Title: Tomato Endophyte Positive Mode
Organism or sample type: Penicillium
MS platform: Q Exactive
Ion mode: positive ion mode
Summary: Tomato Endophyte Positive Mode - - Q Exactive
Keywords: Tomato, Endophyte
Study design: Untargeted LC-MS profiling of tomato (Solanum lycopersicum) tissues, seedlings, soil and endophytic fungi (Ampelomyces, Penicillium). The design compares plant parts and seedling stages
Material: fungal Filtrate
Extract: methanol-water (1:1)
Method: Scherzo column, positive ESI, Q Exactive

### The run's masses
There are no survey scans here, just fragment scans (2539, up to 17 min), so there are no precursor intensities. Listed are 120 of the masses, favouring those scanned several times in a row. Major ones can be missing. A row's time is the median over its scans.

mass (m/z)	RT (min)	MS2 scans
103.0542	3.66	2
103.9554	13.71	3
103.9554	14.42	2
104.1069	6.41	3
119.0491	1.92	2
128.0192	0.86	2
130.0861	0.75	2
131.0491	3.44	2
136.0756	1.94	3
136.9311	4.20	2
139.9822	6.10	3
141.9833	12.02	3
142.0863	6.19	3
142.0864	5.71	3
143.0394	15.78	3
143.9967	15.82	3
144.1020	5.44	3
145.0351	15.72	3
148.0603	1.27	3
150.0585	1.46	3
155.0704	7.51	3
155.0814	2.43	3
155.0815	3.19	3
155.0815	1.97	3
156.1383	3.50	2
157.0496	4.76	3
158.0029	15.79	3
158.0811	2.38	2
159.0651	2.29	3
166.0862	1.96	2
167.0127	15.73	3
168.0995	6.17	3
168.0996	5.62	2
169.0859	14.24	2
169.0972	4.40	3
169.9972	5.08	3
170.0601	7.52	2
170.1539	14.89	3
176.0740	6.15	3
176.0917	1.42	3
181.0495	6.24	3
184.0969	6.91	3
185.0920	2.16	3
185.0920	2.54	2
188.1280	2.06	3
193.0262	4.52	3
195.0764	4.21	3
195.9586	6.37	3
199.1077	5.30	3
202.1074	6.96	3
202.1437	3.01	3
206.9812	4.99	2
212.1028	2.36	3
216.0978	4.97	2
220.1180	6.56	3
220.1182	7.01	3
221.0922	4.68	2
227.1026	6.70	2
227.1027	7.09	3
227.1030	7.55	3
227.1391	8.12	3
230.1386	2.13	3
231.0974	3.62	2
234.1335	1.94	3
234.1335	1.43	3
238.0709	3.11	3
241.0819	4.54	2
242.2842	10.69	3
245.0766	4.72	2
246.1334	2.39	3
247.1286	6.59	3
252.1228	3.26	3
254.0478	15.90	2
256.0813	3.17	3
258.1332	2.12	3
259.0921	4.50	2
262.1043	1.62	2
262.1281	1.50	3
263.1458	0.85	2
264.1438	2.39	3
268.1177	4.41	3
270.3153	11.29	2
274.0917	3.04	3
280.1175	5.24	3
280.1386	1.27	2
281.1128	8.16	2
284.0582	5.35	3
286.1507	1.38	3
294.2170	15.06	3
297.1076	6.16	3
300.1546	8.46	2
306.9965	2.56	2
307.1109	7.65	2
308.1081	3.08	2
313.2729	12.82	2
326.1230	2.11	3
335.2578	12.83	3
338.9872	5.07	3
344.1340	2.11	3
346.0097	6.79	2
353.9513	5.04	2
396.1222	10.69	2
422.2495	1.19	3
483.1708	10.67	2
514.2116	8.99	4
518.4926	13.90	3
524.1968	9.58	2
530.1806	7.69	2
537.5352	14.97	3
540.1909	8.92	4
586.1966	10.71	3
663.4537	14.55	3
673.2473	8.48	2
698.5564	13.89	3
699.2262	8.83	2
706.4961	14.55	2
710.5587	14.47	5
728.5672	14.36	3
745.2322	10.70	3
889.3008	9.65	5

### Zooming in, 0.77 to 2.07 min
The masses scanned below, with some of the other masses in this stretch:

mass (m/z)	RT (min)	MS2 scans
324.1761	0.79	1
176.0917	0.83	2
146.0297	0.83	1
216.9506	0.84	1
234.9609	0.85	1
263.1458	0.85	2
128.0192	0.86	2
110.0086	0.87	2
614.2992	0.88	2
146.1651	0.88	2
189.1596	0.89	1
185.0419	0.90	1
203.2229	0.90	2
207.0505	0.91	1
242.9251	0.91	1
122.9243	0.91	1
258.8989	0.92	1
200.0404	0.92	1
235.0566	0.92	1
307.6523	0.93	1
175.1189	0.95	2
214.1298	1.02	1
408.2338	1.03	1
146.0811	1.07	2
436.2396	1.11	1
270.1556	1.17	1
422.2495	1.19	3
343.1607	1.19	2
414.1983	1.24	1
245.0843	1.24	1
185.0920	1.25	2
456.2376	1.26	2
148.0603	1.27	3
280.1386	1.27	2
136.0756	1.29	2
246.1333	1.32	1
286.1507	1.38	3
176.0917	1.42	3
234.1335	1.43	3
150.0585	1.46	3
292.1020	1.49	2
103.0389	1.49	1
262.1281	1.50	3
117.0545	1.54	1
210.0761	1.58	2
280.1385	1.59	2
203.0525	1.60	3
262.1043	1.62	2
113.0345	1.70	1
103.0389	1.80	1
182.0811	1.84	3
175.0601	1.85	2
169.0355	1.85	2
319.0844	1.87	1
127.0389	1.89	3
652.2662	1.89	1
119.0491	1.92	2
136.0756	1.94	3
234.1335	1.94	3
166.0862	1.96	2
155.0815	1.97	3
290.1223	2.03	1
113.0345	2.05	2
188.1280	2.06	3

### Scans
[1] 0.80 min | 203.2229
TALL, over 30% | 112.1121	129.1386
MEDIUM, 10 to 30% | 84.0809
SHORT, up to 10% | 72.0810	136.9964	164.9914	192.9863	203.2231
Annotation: Best structure, with high confidence: Spermine, NCCCNCCCCNCCCN (C10H26N4, [M+H]+). Some main peaks are unassigned, so the spectrum may be mixed.

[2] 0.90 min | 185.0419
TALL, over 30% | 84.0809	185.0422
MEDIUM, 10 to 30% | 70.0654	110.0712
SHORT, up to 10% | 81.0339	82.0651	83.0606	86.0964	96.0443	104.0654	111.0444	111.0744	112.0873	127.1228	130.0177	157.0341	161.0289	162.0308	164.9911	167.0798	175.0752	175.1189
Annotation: No confident match or formula.

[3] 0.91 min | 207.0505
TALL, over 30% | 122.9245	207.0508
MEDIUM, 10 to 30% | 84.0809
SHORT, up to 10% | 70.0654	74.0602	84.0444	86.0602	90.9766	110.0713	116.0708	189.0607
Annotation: Not annotated.

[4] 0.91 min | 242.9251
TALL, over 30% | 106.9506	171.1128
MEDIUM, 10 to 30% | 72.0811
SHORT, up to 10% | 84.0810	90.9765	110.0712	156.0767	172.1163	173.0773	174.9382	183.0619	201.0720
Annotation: Unassigned.

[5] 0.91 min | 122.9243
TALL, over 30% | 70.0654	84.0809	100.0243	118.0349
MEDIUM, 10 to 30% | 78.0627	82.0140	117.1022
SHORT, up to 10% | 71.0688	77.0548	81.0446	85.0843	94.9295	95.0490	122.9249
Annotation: No annotation.

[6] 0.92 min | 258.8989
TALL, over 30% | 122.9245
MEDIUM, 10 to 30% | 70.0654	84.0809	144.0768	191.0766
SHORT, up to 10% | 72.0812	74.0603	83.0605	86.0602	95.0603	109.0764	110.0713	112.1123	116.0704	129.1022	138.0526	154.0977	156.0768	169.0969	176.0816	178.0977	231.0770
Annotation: No annotation.

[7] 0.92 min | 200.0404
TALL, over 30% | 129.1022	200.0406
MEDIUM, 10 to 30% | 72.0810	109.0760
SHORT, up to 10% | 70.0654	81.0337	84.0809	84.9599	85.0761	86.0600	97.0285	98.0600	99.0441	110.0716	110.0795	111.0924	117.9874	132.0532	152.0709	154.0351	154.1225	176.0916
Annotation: Unknown.

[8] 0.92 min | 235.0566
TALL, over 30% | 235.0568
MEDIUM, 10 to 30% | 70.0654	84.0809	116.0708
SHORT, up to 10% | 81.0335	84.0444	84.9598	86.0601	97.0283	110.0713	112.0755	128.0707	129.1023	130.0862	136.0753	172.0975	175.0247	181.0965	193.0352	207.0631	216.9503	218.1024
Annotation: Formula candidates: C8H15N2O2S2+, score 0.53. If C8H15N2O2S2+: peaks explained: 193.0352 C7H13O2S2+, 175.0247 C7H11OS2+, 130.0862 C6H12NO2+, 129.1023 C6H13N2O+, 128.0707 C6H10NO2+, 116.0708 C5H10NO2+, 97.0283 C5H5O2+, 86.0601 C4H8NO+, 84.0809 C5H10N+, 84.0444 C4H6NO+, 70.0654 C4H8N+.

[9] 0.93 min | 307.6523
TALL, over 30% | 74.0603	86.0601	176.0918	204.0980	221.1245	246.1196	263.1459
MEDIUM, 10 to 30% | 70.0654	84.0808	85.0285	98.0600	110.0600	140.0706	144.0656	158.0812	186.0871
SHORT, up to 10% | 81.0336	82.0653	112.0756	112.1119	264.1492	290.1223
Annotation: Small ions: 98.0600 C5H8NO+, 86.0601 C4H8NO+, 85.0285 C4H5O2+, 84.0808 C5H10N+, 82.0653 C5H8N+, 81.0336 C5H5O+, 74.0603 C3H8NO+, 70.0654 C4H8N+.

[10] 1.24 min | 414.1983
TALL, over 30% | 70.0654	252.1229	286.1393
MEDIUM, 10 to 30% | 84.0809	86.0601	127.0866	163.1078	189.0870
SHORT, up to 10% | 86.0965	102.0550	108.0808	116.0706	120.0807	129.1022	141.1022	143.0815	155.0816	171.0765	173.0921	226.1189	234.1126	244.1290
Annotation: Tentative composition C17H28N5O7+.
Assigned peaks:
m/z 286.1393 C12H20N3O5+ loss of C5H8N2O2
m/z 252.1229 C13H18NO4+ loss of C4H10N4O3
m/z 244.1290 C10H18N3O4+ loss of C7H10N2O3
m/z 234.1126 C13H16NO3+ loss of C4H12N4O4
m/z 226.1189 C10H16N3O3+ loss of C7H12N2O4
m/z 189.0870 C7H13N2O4+
m/z 171.0765 C7H11N2O3+
m/z 163.1078 C6H15N2O3+
m/z 155.0816 C7H11N2O2+
m/z 143.0815 C6H11N2O2+
m/z 129.1022 C6H13N2O+
m/z 127.0866 C6H11N2O+
m/z 120.0807 C8H10N+
m/z 116.0706 C5H10NO2+
m/z 108.0808 C7H10N+
m/z 86.0965 C5H12N+
m/z 86.0601 C4H8NO+
m/z 84.0809 C5H10N+
m/z 70.0654 C4H8N+

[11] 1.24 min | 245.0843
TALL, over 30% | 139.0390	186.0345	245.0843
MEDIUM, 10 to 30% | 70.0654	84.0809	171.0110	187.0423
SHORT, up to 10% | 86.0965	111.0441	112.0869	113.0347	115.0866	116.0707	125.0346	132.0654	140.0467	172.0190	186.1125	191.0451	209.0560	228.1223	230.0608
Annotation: Reads as calcium adduct ion (CaC13H17O2+).

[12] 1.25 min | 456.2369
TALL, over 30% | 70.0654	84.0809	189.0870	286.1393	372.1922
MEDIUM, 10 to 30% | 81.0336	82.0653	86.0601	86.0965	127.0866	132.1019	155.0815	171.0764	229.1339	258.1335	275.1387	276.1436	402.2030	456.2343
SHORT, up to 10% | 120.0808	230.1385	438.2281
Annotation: Formula candidates: C25H31N5NaO2+, score 0.10. Small ions: 171.0764 C7H11N2O3+, 155.0815 C7H11N2O2+, 132.1019 C6H14NO2+, 127.0866 C6H11N2O+, 120.0808 C8H10N+, 86.0965 C5H12N+, 86.0601 C4H8NO+, 84.0809 C5H10N+, 82.0653 C5H8N+, 81.0336 C5H5O+, 70.0654 C4H8N+. Possible markers: 86.0965 (leucine or isoleucine immonium), 84.0809 (lysine or pipecolate immonium), 70.0654 (proline immonium).

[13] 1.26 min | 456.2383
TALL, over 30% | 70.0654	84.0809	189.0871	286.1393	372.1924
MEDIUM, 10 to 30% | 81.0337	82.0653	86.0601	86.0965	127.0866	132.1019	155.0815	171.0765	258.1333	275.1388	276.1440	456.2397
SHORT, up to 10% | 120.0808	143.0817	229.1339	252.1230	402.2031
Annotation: Small ions: 171.0765 C7H11N2O3+, 155.0815 C7H11N2O2+, 143.0817 C6H11N2O2+, 132.1019 C6H14NO2+, 127.0866 C6H11N2O+, 120.0808 C8H10N+, 86.0965 C5H12N+, 86.0601 C4H8NO+, 84.0809 C5H10N+, 82.0653 C5H8N+, 81.0337 C5H5O+, 70.0654 C4H8N+. Possible markers: 86.0965 (leucine or isoleucine immonium), 84.0809 (lysine or pipecolate immonium), 70.0654 (proline immonium).

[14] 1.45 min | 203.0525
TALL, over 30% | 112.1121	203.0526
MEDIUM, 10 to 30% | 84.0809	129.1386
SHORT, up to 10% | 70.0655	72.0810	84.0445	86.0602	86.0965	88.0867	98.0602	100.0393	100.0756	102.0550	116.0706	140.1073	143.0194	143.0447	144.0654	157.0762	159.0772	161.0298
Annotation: Small ions: 157.0762 C10H9N2+, 143.0447 C5H7N2O3+, 100.0393 C4H6NO2+, 98.0602 C5H8NO+, 84.0445 C4H6NO+. Possible markers: 84.0445 (glutamate or glutamine fragment).

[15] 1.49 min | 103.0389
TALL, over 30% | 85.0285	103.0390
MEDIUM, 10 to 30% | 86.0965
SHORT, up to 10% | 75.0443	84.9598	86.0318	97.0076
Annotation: Precursor loses H2O to 85.0285, CO to 75.0443. Small ions: 85.0285 C4H5O2+, 75.0443 C3H7O2+.

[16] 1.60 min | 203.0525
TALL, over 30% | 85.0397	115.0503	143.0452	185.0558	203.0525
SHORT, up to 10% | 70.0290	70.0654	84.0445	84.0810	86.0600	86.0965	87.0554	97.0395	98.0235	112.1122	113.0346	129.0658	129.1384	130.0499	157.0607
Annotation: Tentative composition C6H12NaO6+. This scan alone may not settle the call. Some main peaks are unassigned, so the spectrum may be mixed.

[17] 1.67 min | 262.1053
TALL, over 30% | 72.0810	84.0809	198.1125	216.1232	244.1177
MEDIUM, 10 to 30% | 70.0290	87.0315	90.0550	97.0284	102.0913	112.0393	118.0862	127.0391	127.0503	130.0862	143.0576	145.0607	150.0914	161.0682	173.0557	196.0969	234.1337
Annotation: Small ions: 173.0557 C6H9N2O4+, 150.0914 C9H12NO+, 145.0607 C5H9N2O3+, 130.0862 C6H12NO2+, 127.0503 C5H7N2O2+, 127.0391 C6H7O3+, 118.0862 C5H12NO2+, 112.0393 C5H6NO2+, 102.0913 C5H12NO+, 97.0284 C5H5O2+, 90.0550 C3H8NO2+, 84.0809 C5H10N+, 72.0810 C4H10N+, 70.0290 C3H4NO+. Possible markers: 84.0809 (lysine or pipecolate immonium).

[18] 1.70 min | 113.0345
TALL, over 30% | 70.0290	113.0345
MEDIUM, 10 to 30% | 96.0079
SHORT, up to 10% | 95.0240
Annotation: Likely Uracil, O=c1cc[nH]c(=O)[nH]1 (C4H4N2O2, [M+H]+).
Candidates for C4H4N2O2 [M+H]+, with the chance of each:
0.80 Uracil, O=c1cc[nH]c(=O)[nH]1
0.20 other
Assigned peaks:
m/z 113.0345 C4H5N2O2+ precursor
m/z 96.0079 C4H2NO2+ loss of NH3
m/z 95.0240 C4H3N2O+ loss of H2O
m/z 70.0290 C3H4NO+ loss of HNCO

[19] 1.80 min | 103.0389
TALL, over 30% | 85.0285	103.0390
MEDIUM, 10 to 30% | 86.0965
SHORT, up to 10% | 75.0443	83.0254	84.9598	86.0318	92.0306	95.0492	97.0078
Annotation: Precursor loses H2O to 85.0285, CO to 75.0443. Small ions: 85.0285 C4H5O2+, 75.0443 C3H7O2+.

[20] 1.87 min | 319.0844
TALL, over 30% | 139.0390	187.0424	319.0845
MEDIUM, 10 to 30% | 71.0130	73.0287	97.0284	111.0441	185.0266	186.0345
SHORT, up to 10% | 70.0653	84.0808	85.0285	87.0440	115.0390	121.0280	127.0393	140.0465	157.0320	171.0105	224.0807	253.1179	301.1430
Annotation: Formula candidates: C15H16N2O4P+, score 0.51; C13H19O7S+, score 0.41. The first would be C15H15N2O4P as [M+H]+. Precursor loses C5H8O4 to 187.0424. Small ions: 139.0390 C7H7O3+, 115.0390 C5H7O3+, 111.0441 C6H7O2+, 97.0284 C5H5O2+, 73.0287 C3H5O2+, 71.0130 C3H3O2+.

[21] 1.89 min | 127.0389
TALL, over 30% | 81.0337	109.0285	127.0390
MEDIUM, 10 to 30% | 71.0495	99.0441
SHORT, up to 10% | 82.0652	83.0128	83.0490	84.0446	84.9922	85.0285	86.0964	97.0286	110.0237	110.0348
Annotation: Ion formula C6H7O3+; adduct and structure open.
Assigned peaks:
m/z 127.0390 C6H7O3+ precursor
m/z 109.0285 C6H5O2+ loss of H2O
m/z 99.0441 C5H7O2+ loss of CO
m/z 97.0286 C5H5O2+ loss of CH2O
m/z 85.0285 C4H5O2+ loss of C2H2O
m/z 83.0490 C5H7O+ loss of CO2
m/z 83.0128 C4H3O2+ loss of C2H4O
m/z 81.0337 C5H5O+ loss of CH2O2
m/z 71.0495 C4H7O+ loss of C2O2

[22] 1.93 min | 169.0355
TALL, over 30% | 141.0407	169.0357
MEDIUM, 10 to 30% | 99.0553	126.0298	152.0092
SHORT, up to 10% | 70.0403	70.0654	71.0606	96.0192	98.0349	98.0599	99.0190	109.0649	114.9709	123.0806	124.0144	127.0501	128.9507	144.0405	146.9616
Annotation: [M+H]+ of C5H4N4O3; best candidate, uncertain: Uric acid, O=c1[nH]c(=O)c2[nH]c(O)nc2[nH]1.
Candidates for C5H4N4O3 [M+H]+, with the chance of each:
0.56 Uric acid, O=c1[nH]c(=O)c2[nH]c(O)nc2[nH]1
0.03 2,4-dihydro-1H-pyrazolo[4,3-d]pyrimidine-3,5,7-trione, O=c1[nH]c(=O)c2[nH][nH]c(=O)c2[nH]1
0.41 other
Assigned peaks:
m/z 169.0357 C5H5N4O3+ precursor
m/z 141.0407 C4H5N4O2+ loss of CO
m/z 126.0298 C4H4N3O2+ loss of HNCO
m/z 99.0190 C3H3N2O2+ loss of C2H2N2O
m/z 98.0349 C3H4N3O+ loss of C2HNO2
m/z 96.0192 C3H2N3O+ loss of C2H3NO2

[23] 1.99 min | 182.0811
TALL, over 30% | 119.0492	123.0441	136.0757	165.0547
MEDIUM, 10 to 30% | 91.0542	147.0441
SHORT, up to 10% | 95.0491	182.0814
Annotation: [M+H]+ of Tyrosine (C9H11NO3); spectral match. NC(Cc1ccc(O)cc1)C(=O)O. Class: Carboxylic acids and derivatives.
Assigned peaks:
m/z 182.0814 C9H12NO3+ precursor
m/z 165.0547 C9H9O3+ loss of NH3
m/z 147.0441 C9H7O2+ loss of H2O + NH3
m/z 136.0757 C8H10NO+ loss of CH2O2
m/z 123.0441 C7H7O2+ loss of C2H5NO
m/z 119.0492 C8H7O+ loss of CH5NO2
m/z 95.0491 C6H7O+ loss of C3H5NO2
m/z 91.0542 C7H7+ loss of C2H5NO3

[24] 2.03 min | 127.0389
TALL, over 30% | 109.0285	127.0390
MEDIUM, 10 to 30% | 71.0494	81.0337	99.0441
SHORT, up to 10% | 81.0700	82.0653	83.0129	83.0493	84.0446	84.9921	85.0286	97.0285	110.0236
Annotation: Ion formula C6H7O3+; adduct and structure open.
Assigned peaks:
m/z 127.0390 C6H7O3+ precursor
m/z 109.0285 C6H5O2+ loss of H2O
m/z 99.0441 C5H7O2+ loss of CO
m/z 97.0285 C5H5O2+ loss of CH2O
m/z 85.0286 C4H5O2+ loss of C2H2O
m/z 83.0493 C5H7O+ loss of CO2
m/z 83.0129 C4H3O2+ loss of C2H4O
m/z 81.0337 C5H5O+ loss of CH2O2
m/z 71.0494 C4H7O+ loss of C2O2

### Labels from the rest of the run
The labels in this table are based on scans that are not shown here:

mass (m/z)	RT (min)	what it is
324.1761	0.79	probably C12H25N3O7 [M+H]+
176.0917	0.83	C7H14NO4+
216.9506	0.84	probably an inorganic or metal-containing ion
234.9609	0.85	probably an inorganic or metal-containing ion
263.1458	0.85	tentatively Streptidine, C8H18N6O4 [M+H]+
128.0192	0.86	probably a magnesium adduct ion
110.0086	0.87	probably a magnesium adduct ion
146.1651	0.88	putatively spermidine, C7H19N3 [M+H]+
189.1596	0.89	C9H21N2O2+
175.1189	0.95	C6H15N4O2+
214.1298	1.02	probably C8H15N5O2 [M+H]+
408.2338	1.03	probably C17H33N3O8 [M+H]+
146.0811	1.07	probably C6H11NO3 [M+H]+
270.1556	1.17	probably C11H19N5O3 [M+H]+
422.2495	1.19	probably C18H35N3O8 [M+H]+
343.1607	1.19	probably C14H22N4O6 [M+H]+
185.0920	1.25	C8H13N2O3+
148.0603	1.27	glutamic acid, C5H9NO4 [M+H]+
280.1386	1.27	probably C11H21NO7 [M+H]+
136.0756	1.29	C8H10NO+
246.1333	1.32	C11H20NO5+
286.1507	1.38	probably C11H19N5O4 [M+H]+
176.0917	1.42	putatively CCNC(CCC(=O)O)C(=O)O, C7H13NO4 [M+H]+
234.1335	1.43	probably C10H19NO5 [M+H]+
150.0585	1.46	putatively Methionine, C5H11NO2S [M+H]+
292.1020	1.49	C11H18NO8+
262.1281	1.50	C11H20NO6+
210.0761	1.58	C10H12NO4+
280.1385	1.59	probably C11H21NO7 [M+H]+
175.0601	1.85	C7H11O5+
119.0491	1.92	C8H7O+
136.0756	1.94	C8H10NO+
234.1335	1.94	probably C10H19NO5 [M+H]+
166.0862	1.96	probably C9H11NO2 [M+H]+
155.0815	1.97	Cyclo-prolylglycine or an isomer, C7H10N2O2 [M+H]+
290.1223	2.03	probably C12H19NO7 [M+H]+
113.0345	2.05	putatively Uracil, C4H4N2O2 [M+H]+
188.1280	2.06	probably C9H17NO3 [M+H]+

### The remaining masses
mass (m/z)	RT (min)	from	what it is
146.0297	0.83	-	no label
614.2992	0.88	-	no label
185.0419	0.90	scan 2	no label
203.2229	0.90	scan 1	likely Spermine, C10H26N4 [M+H]+ (the spectrum may be mixed)
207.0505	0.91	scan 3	no label
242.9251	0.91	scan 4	no label
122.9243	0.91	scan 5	no label
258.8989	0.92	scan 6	no label
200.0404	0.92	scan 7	no label
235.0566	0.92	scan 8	no label
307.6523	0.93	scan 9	no label
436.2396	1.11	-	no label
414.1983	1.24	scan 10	tentatively C17H28N5O7+
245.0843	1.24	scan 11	probably a calcium adduct ion
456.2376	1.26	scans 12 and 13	no label
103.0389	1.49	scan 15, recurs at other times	no label (perhaps background, or a peak's tail)
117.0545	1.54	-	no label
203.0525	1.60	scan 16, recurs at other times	tentatively C6H12NaO6+ (the spectrum may be mixed) (perhaps background, or a peak's tail)
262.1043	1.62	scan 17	no label
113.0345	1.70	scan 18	likely Uracil, C4H4N2O2 [M+H]+
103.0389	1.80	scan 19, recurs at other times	no label (perhaps background, or a peak's tail)
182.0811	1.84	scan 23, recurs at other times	putatively Tyrosine, C9H11NO3 [M+H]+ (perhaps background, or a peak's tail)
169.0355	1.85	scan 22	tentatively Uric acid, C5H4N4O3 [M+H]+
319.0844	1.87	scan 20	no label
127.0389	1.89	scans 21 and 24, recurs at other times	C6H7O3+ (perhaps background, or a peak's tail)
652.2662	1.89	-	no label